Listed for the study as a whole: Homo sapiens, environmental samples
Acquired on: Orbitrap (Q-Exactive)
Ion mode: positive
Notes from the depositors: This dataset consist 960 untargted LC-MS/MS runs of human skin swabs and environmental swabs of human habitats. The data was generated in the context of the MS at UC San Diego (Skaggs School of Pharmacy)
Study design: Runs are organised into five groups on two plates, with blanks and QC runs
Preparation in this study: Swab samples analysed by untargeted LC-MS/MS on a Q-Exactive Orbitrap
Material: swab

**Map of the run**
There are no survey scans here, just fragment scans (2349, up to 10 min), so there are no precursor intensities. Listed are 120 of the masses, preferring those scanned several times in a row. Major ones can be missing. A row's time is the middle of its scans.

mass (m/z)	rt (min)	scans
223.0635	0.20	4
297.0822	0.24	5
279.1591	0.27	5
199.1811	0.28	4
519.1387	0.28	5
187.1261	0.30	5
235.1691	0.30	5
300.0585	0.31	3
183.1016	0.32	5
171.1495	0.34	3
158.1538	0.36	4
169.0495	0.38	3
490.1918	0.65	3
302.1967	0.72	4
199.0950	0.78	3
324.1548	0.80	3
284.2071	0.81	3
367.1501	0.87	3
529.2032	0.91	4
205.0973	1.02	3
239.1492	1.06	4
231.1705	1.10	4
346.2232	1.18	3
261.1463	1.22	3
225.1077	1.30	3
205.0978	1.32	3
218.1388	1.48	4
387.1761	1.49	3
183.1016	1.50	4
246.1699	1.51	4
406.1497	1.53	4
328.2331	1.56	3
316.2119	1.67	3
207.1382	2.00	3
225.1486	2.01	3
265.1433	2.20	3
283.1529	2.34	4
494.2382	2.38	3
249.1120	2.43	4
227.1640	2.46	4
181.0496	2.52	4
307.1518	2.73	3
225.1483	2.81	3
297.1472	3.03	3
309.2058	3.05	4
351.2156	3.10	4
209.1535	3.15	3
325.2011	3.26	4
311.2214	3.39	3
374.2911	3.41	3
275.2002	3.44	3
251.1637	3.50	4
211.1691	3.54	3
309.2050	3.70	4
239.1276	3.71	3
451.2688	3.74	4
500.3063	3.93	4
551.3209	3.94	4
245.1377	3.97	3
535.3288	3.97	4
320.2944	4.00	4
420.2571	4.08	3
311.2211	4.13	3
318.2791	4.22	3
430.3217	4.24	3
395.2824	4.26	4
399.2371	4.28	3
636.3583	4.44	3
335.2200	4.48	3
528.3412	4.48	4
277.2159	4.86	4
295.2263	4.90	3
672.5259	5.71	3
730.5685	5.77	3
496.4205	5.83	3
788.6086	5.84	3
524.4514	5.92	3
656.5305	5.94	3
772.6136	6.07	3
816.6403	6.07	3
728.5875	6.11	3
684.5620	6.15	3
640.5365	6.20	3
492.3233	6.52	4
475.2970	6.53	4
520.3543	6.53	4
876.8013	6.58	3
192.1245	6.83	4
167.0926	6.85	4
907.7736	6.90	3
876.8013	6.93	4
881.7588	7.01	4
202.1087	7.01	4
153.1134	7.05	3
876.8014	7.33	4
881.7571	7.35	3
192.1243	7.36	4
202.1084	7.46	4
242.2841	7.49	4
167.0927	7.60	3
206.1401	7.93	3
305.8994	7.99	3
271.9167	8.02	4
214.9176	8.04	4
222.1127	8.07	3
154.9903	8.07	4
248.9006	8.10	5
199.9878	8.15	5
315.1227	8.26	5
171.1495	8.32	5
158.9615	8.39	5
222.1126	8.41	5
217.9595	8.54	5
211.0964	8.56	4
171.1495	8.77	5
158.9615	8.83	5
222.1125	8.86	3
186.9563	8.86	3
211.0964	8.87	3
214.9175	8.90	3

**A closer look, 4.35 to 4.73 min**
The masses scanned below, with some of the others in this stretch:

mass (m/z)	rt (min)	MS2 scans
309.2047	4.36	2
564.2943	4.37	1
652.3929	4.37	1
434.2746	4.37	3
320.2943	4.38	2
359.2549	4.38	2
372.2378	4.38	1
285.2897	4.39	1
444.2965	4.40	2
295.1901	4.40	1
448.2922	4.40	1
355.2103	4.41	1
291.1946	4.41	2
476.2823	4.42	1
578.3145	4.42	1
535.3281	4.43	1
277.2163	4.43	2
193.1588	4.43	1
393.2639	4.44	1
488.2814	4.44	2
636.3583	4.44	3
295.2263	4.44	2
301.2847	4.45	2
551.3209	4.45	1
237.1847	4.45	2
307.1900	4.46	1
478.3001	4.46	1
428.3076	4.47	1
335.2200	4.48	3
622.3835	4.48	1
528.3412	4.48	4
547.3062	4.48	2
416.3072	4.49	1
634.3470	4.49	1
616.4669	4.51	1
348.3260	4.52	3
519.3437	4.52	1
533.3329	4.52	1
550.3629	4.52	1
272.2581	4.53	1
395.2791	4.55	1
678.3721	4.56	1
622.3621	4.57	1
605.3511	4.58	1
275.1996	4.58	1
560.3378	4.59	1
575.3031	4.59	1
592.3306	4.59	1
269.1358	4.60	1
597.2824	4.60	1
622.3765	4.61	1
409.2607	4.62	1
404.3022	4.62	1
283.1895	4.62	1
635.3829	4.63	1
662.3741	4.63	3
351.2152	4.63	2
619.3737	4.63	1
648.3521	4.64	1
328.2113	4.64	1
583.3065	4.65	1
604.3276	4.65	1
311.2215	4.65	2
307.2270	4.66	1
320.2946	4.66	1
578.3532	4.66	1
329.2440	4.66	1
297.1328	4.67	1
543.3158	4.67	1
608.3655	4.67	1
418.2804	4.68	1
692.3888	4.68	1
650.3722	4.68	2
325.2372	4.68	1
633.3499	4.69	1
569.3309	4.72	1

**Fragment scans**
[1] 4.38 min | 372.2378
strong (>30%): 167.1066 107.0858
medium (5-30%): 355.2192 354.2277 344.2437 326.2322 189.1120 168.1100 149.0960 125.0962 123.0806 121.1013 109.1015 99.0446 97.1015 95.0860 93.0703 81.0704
The ion is C19H34NO6+.
Fragment ions: 354.2277 = C19H32NO5+ loss of H2O; 344.2437 = C18H34NO5+ loss of CO; 326.2322 = C18H32NO4+ loss of CH2O2; 189.1120 = C9H17O4+ loss of C10H17NO2; 167.1066 = C10H15O2+; 149.0960 = C10H13O+; 125.0962 = C8H13O+; 123.0806 = C8H11O+; 121.1013 = C9H13+; 109.1015 = C8H13+; 107.0858 = C8H11+; 99.0446 = C5H7O2+; 97.1015 = C7H13+; 95.0860 = C7H11+; 93.0703 = C7H9+; 81.0704 = C6H9+

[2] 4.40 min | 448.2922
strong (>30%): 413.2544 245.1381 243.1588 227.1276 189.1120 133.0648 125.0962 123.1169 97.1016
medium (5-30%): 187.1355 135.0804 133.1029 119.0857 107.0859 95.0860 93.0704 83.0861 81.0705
The ion is C22H42NO8+.
Fragment ions: 413.2544 = C22H37O7+ loss of H2O + NH3; 245.1381 = C12H21O5+; 243.1588 = C13H23O4+; 227.1276 = C12H19O4+; 189.1120 = C9H17O4+; 187.1355 = C13H17N+•; 135.0804 = C9H11O+; 133.0648 = C9H9O+; 125.0962 = C8H13O+; 123.1169 = C9H15+; 119.0857 = C9H11+; 107.0859 = C8H11+; 97.1016 = C7H13+; 95.0860 = C7H11+; 93.0704 = C7H9+; 83.0861 = C6H11+; 81.0705 = C6H9+

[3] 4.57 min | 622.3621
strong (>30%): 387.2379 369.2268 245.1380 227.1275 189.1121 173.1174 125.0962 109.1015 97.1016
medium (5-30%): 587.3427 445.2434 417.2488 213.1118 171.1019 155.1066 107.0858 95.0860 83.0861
Tentative composition C33H52NO10+. The call may need more than this one scan.
Fragment ions: 445.2434 = C22H37O9+ loss of C11H15NO; 417.2488 = C21H37O8+; 387.2379 = C20H35O7+; 369.2268 = C20H33O6+; 245.1380 = C12H21O5+; 227.1275 = C12H19O4+; 213.1118 = C11H17O4+; 189.1121 = C9H17O4+; 173.1174 = C9H17O3+; 171.1019 = C9H15O3+; 155.1066 = C9H15O2+; 125.0962 = C8H13O+; 109.1015 = C8H13+; 107.0858 = C8H11+; 97.1016 = C7H13+; 95.0860 = C7H11+; 83.0861 = C6H11+

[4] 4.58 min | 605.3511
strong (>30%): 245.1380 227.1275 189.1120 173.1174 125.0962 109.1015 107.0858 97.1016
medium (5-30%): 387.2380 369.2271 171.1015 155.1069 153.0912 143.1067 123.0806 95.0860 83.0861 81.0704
Tentative composition C30H53O12+.
Fragment ions: 387.2380 = C20H35O7+; 369.2271 = C20H33O6+; 245.1380 = C12H21O5+; 227.1275 = C12H19O4+; 189.1120 = C9H17O4+; 173.1174 = C9H17O3+; 171.1015 = C9H15O3+; 155.1069 = C9H15O2+; 153.0912 = C9H13O2+; 143.1067 = C8H15O2+; 125.0962 = C8H13O+; 123.0806 = C8H11O+; 109.1015 = C8H13+; 107.0858 = C8H11+; 97.1016 = C7H13+; 95.0860 = C7H11+; 83.0861 = C6H11+; 81.0704 = C6H9+

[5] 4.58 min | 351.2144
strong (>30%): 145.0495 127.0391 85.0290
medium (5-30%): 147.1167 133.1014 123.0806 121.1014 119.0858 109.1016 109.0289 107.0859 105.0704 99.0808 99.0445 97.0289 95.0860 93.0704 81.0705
C20H31O5+; most likely C20H30O5 as [M+H]+. No structure assigned. This scan alone may not settle the call.
Fragment ions: 147.1167 = C11H15+; 145.0495 = C6H9O4+; 133.1014 = C10H13+; 127.0391 = C6H7O3+; 123.0806 = C8H11O+; 121.1014 = C9H13+; 119.0858 = C9H11+; 109.1016 = C8H13+; 109.0289 = C6H5O2+; 107.0859 = C8H11+; 105.0704 = C8H9+; 99.0808 = C6H11O+; 99.0445 = C5H7O2+; 97.0289 = C5H5O2+; 95.0860 = C7H11+; 93.0704 = C7H9+; 85.0290 = C4H5O2+; 81.0705 = C6H9+

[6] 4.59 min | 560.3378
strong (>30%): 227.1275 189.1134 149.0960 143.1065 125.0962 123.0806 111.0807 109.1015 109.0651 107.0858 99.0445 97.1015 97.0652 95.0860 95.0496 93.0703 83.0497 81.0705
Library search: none. Tentative formulas, best first: C35H46NO5+ 0.56. Under C35H46NO5+: assigned ions: 227.1275 C12H19O4+, 149.0960 C10H13O+, 143.1065 C8H15O2+, 125.0962 C8H13O+, 123.0806 C8H11O+, 111.0807 C7H11O+, 109.1015 C8H13+, 109.0651 C7H9O+, 107.0858 C8H11+, 99.0445 C5H7O2+, 97.1015 C7H13+, 97.0652 C6H9O+, 95.0860 C7H11+, 95.0496 C6H7O+, 93.0703 C7H9+, 83.0497 C5H7O+, 81.0705 C6H9+.

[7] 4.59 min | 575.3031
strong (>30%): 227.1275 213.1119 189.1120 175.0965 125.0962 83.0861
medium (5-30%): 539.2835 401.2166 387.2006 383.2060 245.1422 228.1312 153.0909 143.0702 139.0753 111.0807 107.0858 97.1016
Tentative composition C28H47O12+.
Fragment ions: 539.2835 = C28H43O10+ loss of 2 H2O; 401.2166 = C20H33O8+ loss of C8H14O4; 387.2006 = C19H31O8+ loss of C9H16O4; 383.2060 = C20H31O7+ loss of C8H16O5; 227.1275 = C12H19O4+; 213.1119 = C11H17O4+; 189.1120 = C9H17O4+; 175.0965 = C8H15O4+; 153.0909 = C9H13O2+; 143.0702 = C7H11O3+; 139.0753 = C8H11O2+; 125.0962 = C8H13O+; 111.0807 = C7H11O+; 107.0858 = C8H11+; 97.1016 = C7H13+; 83.0861 = C6H11+

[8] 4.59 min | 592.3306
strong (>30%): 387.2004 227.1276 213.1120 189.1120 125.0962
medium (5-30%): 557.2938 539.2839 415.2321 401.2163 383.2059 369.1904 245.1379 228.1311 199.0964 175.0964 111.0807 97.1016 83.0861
Tentative composition C28H50NO12+.
Fragment ions: 557.2938 = C28H45O11+ loss of H2O + NH3; 539.2839 = C28H43O10+ loss of 2 H2O + NH3; 415.2321 = C21H35O8+ loss of C7H15NO4; 401.2163 = C20H33O8+ loss of C8H17NO4; 387.2004 = C19H31O8+; 383.2059 = C20H31O7+; 369.1904 = C19H29O7+; 245.1379 = C12H21O5+; 227.1276 = C12H19O4+; 213.1120 = C11H17O4+; 199.0964 = C10H15O4+; 189.1120 = C9H17O4+; 175.0964 = C8H15O4+; 125.0962 = C8H13O+; 111.0807 = C7H11O+; 97.1016 = C7H13+; 83.0861 = C6H11+

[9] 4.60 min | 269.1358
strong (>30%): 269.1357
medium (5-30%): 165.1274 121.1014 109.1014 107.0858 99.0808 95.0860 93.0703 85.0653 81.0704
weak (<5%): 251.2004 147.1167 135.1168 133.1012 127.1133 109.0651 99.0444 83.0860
Tentative composition C12H22NaO5+.
Fragment ions: 269.1357 = precursor; 165.1274 = C11H17O+; 147.1167 = C11H15+; 135.1168 = C10H15+; 133.1012 = C10H13+; 121.1014 = C9H13+; 109.1014 = C8H13+ loss of C4H9NaO5; 109.0651 = C7H9O+; 107.0858 = C8H11+; 99.0808 = C6H11O+ loss of C6H11NaO4; 99.0444 = C5H7O2+ loss of C7H15NaO3; 95.0860 = C7H11+ loss of C5H11NaO5; 93.0703 = C7H9+; 85.0653 = C5H9O+ loss of C7H13NaO4; 83.0860 = C6H11+ loss of C6H11NaO5; 81.0704 = C6H9+ loss of C6H13NaO5

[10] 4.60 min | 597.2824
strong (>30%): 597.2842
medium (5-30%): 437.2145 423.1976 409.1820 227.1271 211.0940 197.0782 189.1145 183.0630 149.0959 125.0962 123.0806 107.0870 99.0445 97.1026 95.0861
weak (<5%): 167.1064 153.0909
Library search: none. No confident formula. Low-mass fragments fit 125.0962 C8H13O+, 123.0806 C8H11O+, 99.0445 C5H7O2+, 95.0861 C7H11+.

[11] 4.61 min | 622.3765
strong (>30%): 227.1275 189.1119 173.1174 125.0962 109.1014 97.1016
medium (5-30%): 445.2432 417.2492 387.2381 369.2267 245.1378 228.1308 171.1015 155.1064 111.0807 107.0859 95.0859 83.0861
Tentative composition C30H56NO12+. This scan alone may not settle the call.
Fragment ions: 445.2432 = C22H37O9+ loss of C8H19NO3; 417.2492 = C21H37O8+; 387.2381 = C20H35O7+; 369.2267 = C20H33O6+; 245.1378 = C12H21O5+; 227.1275 = C12H19O4+; 189.1119 = C9H17O4+; 173.1174 = C9H17O3+; 171.1015 = C9H15O3+; 155.1064 = C9H15O2+; 125.0962 = C8H13O+; 111.0807 = C7H11O+; 109.1014 = C8H13+; 107.0859 = C8H11+; 97.1016 = C7H13+; 95.0859 = C7H11+; 83.0861 = C6H11+

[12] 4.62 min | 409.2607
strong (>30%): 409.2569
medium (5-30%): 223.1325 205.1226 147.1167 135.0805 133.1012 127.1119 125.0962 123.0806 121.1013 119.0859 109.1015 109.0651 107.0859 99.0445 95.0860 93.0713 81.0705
Tentative composition C23H37O6+. The call may need more than this one scan.
Fragment ions: 409.2569 = precursor; 223.1325 = C13H19O3+ loss of C10H18O3; 205.1226 = C13H17O2+; 147.1167 = C11H15+; 135.0805 = C9H11O+; 133.1012 = C10H13+; 127.1119 = C8H15O+; 125.0962 = C8H13O+; 123.0806 = C8H11O+; 121.1013 = C9H13+; 119.0859 = C9H11+; 109.1015 = C8H13+; 109.0651 = C7H9O+; 107.0859 = C8H11+; 99.0445 = C5H7O2+; 95.0860 = C7H11+; 81.0705 = C6H9+

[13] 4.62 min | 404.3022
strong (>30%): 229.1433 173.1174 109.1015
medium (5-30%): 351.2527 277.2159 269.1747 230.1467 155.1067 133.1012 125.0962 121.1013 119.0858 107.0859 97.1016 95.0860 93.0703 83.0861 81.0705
C21H42NO6+; most likely C21H38O6 as [M+NH4]+. No structure assigned.
Fragment ions: 351.2527 = C21H35O4+ loss of 2 H2O + NH3; 277.2159 = C18H29O2+; 229.1433 = C12H21O4+ loss of C9H21NO2; 173.1174 = C9H17O3+; 155.1067 = C9H15O2+; 133.1012 = C10H13+; 125.0962 = C8H13O+; 121.1013 = C9H13+; 119.0858 = C9H11+; 109.1015 = C8H13+; 107.0859 = C8H11+; 97.1016 = C7H13+; 95.0860 = C7H11+; 93.0703 = C7H9+; 83.0861 = C6H11+; 81.0705 = C6H9+

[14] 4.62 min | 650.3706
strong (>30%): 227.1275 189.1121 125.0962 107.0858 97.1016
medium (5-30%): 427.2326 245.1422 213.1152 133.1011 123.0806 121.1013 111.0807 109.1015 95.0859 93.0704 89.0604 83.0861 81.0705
Tentative composition C31H56NO13+. This scan alone may not settle the call.
Fragment ions: 427.2326 = C22H35O8+; 245.1422 = C15H19NO2+•; 227.1275 = C12H19O4+; 213.1152 = C14H15NO+•; 189.1121 = C9H17O4+; 133.1011 = C10H13+; 125.0962 = C8H13O+; 123.0806 = C8H11O+; 121.1013 = C9H13+; 111.0807 = C7H11O+; 109.1015 = C8H13+; 107.0858 = C8H11+; 97.1016 = C7H13+; 95.0859 = C7H11+; 93.0704 = C7H9+; 89.0604 = C4H9O2+; 83.0861 = C6H11+; 81.0705 = C6H9+

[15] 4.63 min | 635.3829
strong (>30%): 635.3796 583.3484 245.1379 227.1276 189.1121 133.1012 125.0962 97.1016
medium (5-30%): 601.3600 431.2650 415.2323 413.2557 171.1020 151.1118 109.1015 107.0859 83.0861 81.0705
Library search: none. No confident formula. Low-mass fragments fit 171.1020 C9H15O3+, 151.1118 C10H15O+, 133.1012 C10H13+, 125.0962 C8H13O+, 109.1015 C8H13+, 107.0859 C8H11+, 97.1016 C7H13+, 83.0861 C6H11+, 81.0705 C6H9+.

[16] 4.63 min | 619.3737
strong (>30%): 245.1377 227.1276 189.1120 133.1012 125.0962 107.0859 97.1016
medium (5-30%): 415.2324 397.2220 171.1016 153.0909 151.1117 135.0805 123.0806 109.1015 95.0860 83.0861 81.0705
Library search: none. No confident formula. Low-mass fragments fit 135.0805 C9H11O+, 133.1012 C10H13+, 125.0962 C8H13O+, 123.0806 C8H11O+, 109.1015 C8H13+, 107.0859 C8H11+, 97.1016 C7H13+, 95.0860 C7H11+, 83.0861 C6H11+, 81.0705 C6H9+.

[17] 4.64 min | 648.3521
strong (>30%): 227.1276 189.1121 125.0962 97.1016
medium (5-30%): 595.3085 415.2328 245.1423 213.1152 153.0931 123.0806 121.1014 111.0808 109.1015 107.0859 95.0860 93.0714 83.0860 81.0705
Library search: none. No confident formula. Low-mass fragments fit 125.0962 C8H13O+, 123.0806 C8H11O+, 121.1014 C9H13+, 111.0808 C7H11O+, 109.1015 C8H13+, 107.0859 C8H11+, 97.1016 C7H13+, 95.0860 C7H11+, 83.0860 C6H11+, 81.0705 C6H9+.

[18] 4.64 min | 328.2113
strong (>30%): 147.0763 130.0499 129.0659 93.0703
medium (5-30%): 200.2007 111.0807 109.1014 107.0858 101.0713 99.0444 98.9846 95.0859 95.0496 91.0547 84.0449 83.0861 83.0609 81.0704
Tentative composition C17H30NO5+.
Fragment ions: 200.2007 = C12H26NO+ loss of C5H4O4; 111.0807 = C7H11O+; 109.1014 = C8H13+; 107.0858 = C8H11+; 99.0444 = C5H7O2+; 95.0859 = C7H11+; 95.0496 = C6H7O+; 93.0703 = C7H9+; 91.0547 = C7H7+; 83.0861 = C6H11+; 81.0704 = C6H9+

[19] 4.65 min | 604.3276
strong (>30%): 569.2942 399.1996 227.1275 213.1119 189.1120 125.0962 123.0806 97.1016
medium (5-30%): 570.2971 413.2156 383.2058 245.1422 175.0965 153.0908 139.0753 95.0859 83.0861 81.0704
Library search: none. No confident formula. Low-mass fragments fit 125.0962 C8H13O+, 123.0806 C8H11O+, 97.1016 C7H13+, 95.0859 C7H11+, 83.0861 C6H11+, 81.0704 C6H9+.

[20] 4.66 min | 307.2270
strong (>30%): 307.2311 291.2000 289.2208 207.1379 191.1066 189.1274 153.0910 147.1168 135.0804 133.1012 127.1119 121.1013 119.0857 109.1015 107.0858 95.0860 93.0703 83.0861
C19H31O3+; most likely C19H30O3 as [M+H]+. No structure assigned.
Fragment ions: 207.1379 = C13H19O2+ loss of C6H12O; 191.1066 = C12H15O2+ loss of C7H16O; 189.1274 = C13H17O+ loss of C6H14O2; 153.0910 = C9H13O2+ loss of C10H18O; 147.1168 = C11H15+ loss of C8H16O3; 135.0804 = C9H11O+ loss of C10H20O2; 133.1012 = C10H13+ loss of C9H18O3; 127.1119 = C8H15O+ loss of C11H16O2; 121.1013 = C9H13+ loss of C10H18O3; 119.0857 = C9H11+ loss of C10H20O3; 109.1015 = C8H13+ loss of C11H18O3; 107.0858 = C8H11+; 95.0860 = C7H11+; 93.0703 = C7H9+; 83.0861 = C6H11+

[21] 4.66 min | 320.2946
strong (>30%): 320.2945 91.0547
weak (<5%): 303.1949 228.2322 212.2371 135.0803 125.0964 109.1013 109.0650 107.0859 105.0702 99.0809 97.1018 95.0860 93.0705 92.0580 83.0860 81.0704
C21H38NO+; most likely C21H38NO as [M]+. No structure assigned. Class: Benzene and substituted derivatives.
Possible structures for C21H38NO [M]+ (probability): benzyl-(2-hydroxydodecyl)-dimethylazanium, CCCCCCCCCCC(O)C[N+](C)(C)Cc1ccccc1, p=41%; none of these, p=59%
Fragment ions: 320.2945 = precursor; 228.2322 = C14H30NO+ loss of C7H8; 212.2371 = C14H30N+ loss of C7H8O; 109.1013 = C8H13+; 107.0859 = C8H11+; 95.0860 = C7H11+; 93.0705 = C7H9+; 91.0547 = C7H7+; 83.0860 = C6H11+; 81.0704 = C6H9+

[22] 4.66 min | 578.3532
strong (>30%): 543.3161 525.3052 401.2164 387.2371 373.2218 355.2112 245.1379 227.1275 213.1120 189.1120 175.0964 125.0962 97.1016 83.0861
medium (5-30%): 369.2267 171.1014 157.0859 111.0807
Tentative composition C28H52NO11+.
Fragment ions: 543.3161 = C28H47O10+ loss of H2O + NH3; 525.3052 = C28H45O9+ loss of 2 H2O + NH3; 401.2164 = C20H33O8+ loss of C8H19NO3; 387.2371 = C20H35O7+ loss of C8H17NO4; 373.2218 = C19H33O7+; 369.2267 = C20H33O6+; 355.2112 = C19H31O6+; 245.1379 = C12H21O5+; 227.1275 = C12H19O4+; 213.1120 = C11H17O4+; 189.1120 = C9H17O4+; 175.0964 = C8H15O4+; 171.1014 = C9H15O3+; 157.0859 = C8H13O3+; 125.0962 = C8H13O+; 111.0807 = C7H11O+; 97.1016 = C7H13+; 83.0861 = C6H11+

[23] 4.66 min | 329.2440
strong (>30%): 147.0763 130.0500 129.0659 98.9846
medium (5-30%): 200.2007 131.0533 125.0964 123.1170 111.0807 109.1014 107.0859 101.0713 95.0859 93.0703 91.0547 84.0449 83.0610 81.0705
[M+H]+ of C17H32N2O4; probably 5-amino-2-(dodecanoylamino)-5-oxopentanoic acid, CCCCCCCCCCCC(=O)NC(CCC(N)=O)C(=O)O or a near isomer. Class: Carboxylic acids and derivatives.
Fragment ions: 200.2007 = C12H26NO+ loss of C5H7NO3; 147.0763 = C5H11N2O3+ loss of C12H22O; 130.0500 = C5H8NO3+ loss of C12H25NO; 129.0659 = C5H9N2O2+; 125.0964 = C8H13O+; 123.1170 = C9H15+; 111.0807 = C7H11O+; 109.1014 = C8H13+; 107.0859 = C8H11+; 101.0713 = C4H9N2O+; 95.0859 = C7H11+; 93.0703 = C7H9+; 91.0547 = C7H7+; 84.0449 = C4H6NO+; 83.0610 = C4H7N2+; 81.0705 = C6H9+

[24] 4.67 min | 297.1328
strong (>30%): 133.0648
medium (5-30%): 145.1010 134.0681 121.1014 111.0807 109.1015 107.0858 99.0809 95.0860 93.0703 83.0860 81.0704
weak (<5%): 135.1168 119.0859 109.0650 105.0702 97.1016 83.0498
C15H21O6+; most likely C15H20O6 as [M+H]+. No structure assigned.
Fragment ions: 145.1010 = C11H13+ loss of C4H8O6; 135.1168 = C10H15+ loss of C5H6O6; 133.0648 = C9H9O+ loss of C6H12O5; 121.1014 = C9H13+ loss of C6H8O6; 119.0859 = C9H11+ loss of C6H10O6; 111.0807 = C7H11O+ loss of C8H10O5; 109.1015 = C8H13+ loss of C7H8O6; 109.0650 = C7H9O+ loss of C8H12O5; 107.0858 = C8H11+ loss of C7H10O6; 105.0702 = C8H9+ loss of C7H12O6; 99.0809 = C6H11O+ loss of C9H10O5; 97.1016 = C7H13+; 95.0860 = C7H11+; 93.0703 = C7H9+; 83.0860 = C6H11+; 83.0498 = C5H7O+; 81.0704 = C6H9+

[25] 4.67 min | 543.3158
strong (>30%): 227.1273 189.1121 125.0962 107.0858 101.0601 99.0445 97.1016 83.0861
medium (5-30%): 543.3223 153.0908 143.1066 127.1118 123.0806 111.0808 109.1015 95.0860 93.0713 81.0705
Tentative composition C28H47O10+.
Fragment ions: 543.3223 = precursor; 227.1273 = C12H19O4+; 189.1121 = C9H17O4+; 153.0908 = C9H13O2+; 143.1066 = C8H15O2+; 127.1118 = C8H15O+; 125.0962 = C8H13O+; 123.0806 = C8H11O+; 111.0808 = C7H11O+; 109.1015 = C8H13+; 107.0858 = C8H11+; 101.0601 = C5H9O2+; 99.0445 = C5H7O2+; 97.1016 = C7H13+; 95.0860 = C7H11+; 83.0861 = C6H11+; 81.0705 = C6H9+

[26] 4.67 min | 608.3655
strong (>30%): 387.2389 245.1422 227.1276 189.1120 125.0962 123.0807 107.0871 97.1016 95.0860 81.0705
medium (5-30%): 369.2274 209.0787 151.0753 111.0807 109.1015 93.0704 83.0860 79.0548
The ion is C29H54NO12+.
Fragment ions: 387.2389 = C20H35O7+; 369.2274 = C20H33O6+; 245.1422 = C15H19NO2+•; 227.1276 = C12H19O4+; 189.1120 = C9H17O4+; 151.0753 = C9H11O2+; 125.0962 = C8H13O+; 123.0807 = C8H11O+; 111.0807 = C7H11O+; 109.1015 = C8H13+; 97.1016 = C7H13+; 95.0860 = C7H11+; 93.0704 = C7H9+; 83.0860 = C6H11+; 81.0705 = C6H9+; 79.0548 = C6H7+

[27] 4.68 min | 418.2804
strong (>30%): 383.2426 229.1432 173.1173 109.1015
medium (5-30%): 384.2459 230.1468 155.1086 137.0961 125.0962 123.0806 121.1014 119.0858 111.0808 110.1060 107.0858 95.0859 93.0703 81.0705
Tentative composition C21H40NO7+.
Fragment ions: 383.2426 = C21H35O6+ loss of H2O + NH3; 229.1432 = C12H21O4+ loss of C9H19NO3; 173.1173 = C9H17O3+; 137.0961 = C9H13O+; 125.0962 = C8H13O+; 123.0806 = C8H11O+; 121.1014 = C9H13+; 119.0858 = C9H11+; 111.0808 = C7H11O+; 109.1015 = C8H13+; 107.0858 = C8H11+; 95.0859 = C7H11+; 93.0703 = C7H9+; 81.0705 = C6H9+

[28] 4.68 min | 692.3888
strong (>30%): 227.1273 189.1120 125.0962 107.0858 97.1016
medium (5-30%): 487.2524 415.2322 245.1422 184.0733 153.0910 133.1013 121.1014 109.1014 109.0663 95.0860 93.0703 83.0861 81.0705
C33H58NO14+; most likely C33H54O14 as [M+NH4]+. No structure assigned.
Fragment ions: 487.2524 = C24H39O10+; 415.2322 = C21H35O8+; 245.1422 = C15H19NO2+•; 227.1273 = C12H19O4+; 189.1120 = C9H17O4+; 153.0910 = C9H13O2+; 133.1013 = C10H13+; 125.0962 = C8H13O+; 121.1014 = C9H13+; 109.1014 = C8H13+; 107.0858 = C8H11+; 97.1016 = C7H13+; 95.0860 = C7H11+; 93.0703 = C7H9+; 83.0861 = C6H11+; 81.0705 = C6H9+

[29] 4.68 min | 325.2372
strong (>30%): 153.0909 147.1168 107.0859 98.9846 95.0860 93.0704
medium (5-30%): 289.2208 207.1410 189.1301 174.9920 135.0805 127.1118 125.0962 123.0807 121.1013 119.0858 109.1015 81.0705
C19H33O4+; most likely C19H32O4 as [M+H]+. No structure assigned.
Fragment ions: 153.0909 = C9H13O2+ loss of C10H20O2; 147.1168 = C11H15+ loss of C8H18O4; 135.0805 = C9H11O+ loss of C10H22O3; 127.1118 = C8H15O+ loss of C11H18O3; 125.0962 = C8H13O+; 123.0807 = C8H11O+; 121.1013 = C9H13+; 119.0858 = C9H11+; 109.1015 = C8H13+; 107.0859 = C8H11+; 95.0860 = C7H11+; 93.0704 = C7H9+; 81.0705 = C6H9+

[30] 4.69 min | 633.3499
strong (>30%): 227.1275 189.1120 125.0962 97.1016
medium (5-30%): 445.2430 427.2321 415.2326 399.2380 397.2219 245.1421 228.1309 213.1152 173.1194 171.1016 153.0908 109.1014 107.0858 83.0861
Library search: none. No confident formula. Low-mass fragments fit 125.0962 C8H13O+, 109.1014 C8H13+, 107.0858 C8H11+, 97.1016 C7H13+, 83.0861 C6H11+.

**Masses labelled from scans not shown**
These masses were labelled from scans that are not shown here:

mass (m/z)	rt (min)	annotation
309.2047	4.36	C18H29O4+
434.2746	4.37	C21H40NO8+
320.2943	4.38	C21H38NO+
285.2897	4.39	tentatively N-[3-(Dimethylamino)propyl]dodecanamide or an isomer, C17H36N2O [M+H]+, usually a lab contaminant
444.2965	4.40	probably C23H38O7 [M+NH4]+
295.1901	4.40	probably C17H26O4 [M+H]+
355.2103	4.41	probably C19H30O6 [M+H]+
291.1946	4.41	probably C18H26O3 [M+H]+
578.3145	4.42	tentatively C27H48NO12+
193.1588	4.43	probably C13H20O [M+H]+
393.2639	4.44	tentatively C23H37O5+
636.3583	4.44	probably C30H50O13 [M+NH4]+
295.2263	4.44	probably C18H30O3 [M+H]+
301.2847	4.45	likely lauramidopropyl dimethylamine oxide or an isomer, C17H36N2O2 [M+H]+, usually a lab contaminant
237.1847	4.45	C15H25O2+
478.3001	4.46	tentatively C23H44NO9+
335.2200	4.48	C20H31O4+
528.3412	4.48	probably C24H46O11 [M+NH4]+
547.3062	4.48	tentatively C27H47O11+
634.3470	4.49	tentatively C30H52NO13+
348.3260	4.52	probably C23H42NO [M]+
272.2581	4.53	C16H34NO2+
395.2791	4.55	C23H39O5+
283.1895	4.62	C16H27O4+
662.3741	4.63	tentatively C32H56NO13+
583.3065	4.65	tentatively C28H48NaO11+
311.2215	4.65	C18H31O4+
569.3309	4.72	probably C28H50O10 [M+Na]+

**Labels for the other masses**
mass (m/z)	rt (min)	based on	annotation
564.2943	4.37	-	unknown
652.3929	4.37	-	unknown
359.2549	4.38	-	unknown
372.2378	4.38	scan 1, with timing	probably [M+NH4]+ of the molecule that gives 355.2103 (C19H30O6)
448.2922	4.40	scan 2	C22H42NO8+
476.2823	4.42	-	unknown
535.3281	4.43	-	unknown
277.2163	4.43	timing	probably [M+H-H2O]+ of the molecule that gives 295.2263 (C18H30O3)
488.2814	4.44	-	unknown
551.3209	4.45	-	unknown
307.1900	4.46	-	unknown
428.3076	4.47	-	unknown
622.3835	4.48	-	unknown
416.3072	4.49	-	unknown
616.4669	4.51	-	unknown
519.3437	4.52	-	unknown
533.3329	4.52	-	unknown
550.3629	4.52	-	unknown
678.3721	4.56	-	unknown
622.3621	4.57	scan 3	tentatively C33H52NO10+
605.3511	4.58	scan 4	tentatively C30H53O12+
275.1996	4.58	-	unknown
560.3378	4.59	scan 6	unknown
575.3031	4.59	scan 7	tentatively C28H47O12+
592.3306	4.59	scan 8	tentatively C28H50NO12+
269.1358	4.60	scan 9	tentatively C12H22NaO5+
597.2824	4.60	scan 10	unknown
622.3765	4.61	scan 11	tentatively C30H56NO12+
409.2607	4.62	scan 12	tentatively C23H37O6+
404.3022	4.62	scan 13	probably C21H38O6 [M+NH4]+
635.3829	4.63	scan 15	unknown
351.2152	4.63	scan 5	probably C20H30O5 [M+H]+
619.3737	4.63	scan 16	unknown
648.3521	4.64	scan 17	unknown
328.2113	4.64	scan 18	tentatively C17H30NO5+
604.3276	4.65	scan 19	unknown
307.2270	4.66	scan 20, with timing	probably [M+H-H2O]+ of the molecule that gives 325.2372 (C19H32O4)
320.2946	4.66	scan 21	probably C21H38NO [M]+
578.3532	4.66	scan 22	tentatively C28H52NO11+
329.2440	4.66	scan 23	likely 5-amino-2-(dodecanoylamino)-5-oxopentanoic acid or an isomer, C17H32N2O4 [M+H]+
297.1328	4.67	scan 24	probably C15H20O6 [M+H]+
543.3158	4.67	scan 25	tentatively C28H47O10+
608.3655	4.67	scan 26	C29H54NO12+
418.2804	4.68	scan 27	tentatively C21H40NO7+
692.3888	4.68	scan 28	probably C33H54O14 [M+NH4]+
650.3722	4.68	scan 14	tentatively C31H56NO13+
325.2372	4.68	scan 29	probably C19H32O4 [M+H]+
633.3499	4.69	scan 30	unknown

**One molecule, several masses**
- At 4.41 min, 2 masses probably come from one molecule, C19H30O6: 355.2103 [M+H]+ and 372.2378 [M+NH4]+.
- At 4.44 min, 2 masses probably come from one molecule, C18H30O3: 295.2263 [M+H]+ and 277.2163 [M+H-H2O]+.
- At 4.68 min, 2 masses probably come from one molecule, C19H32O4: 325.2372 [M+H]+ and 307.2270 [M+H-H2O]+.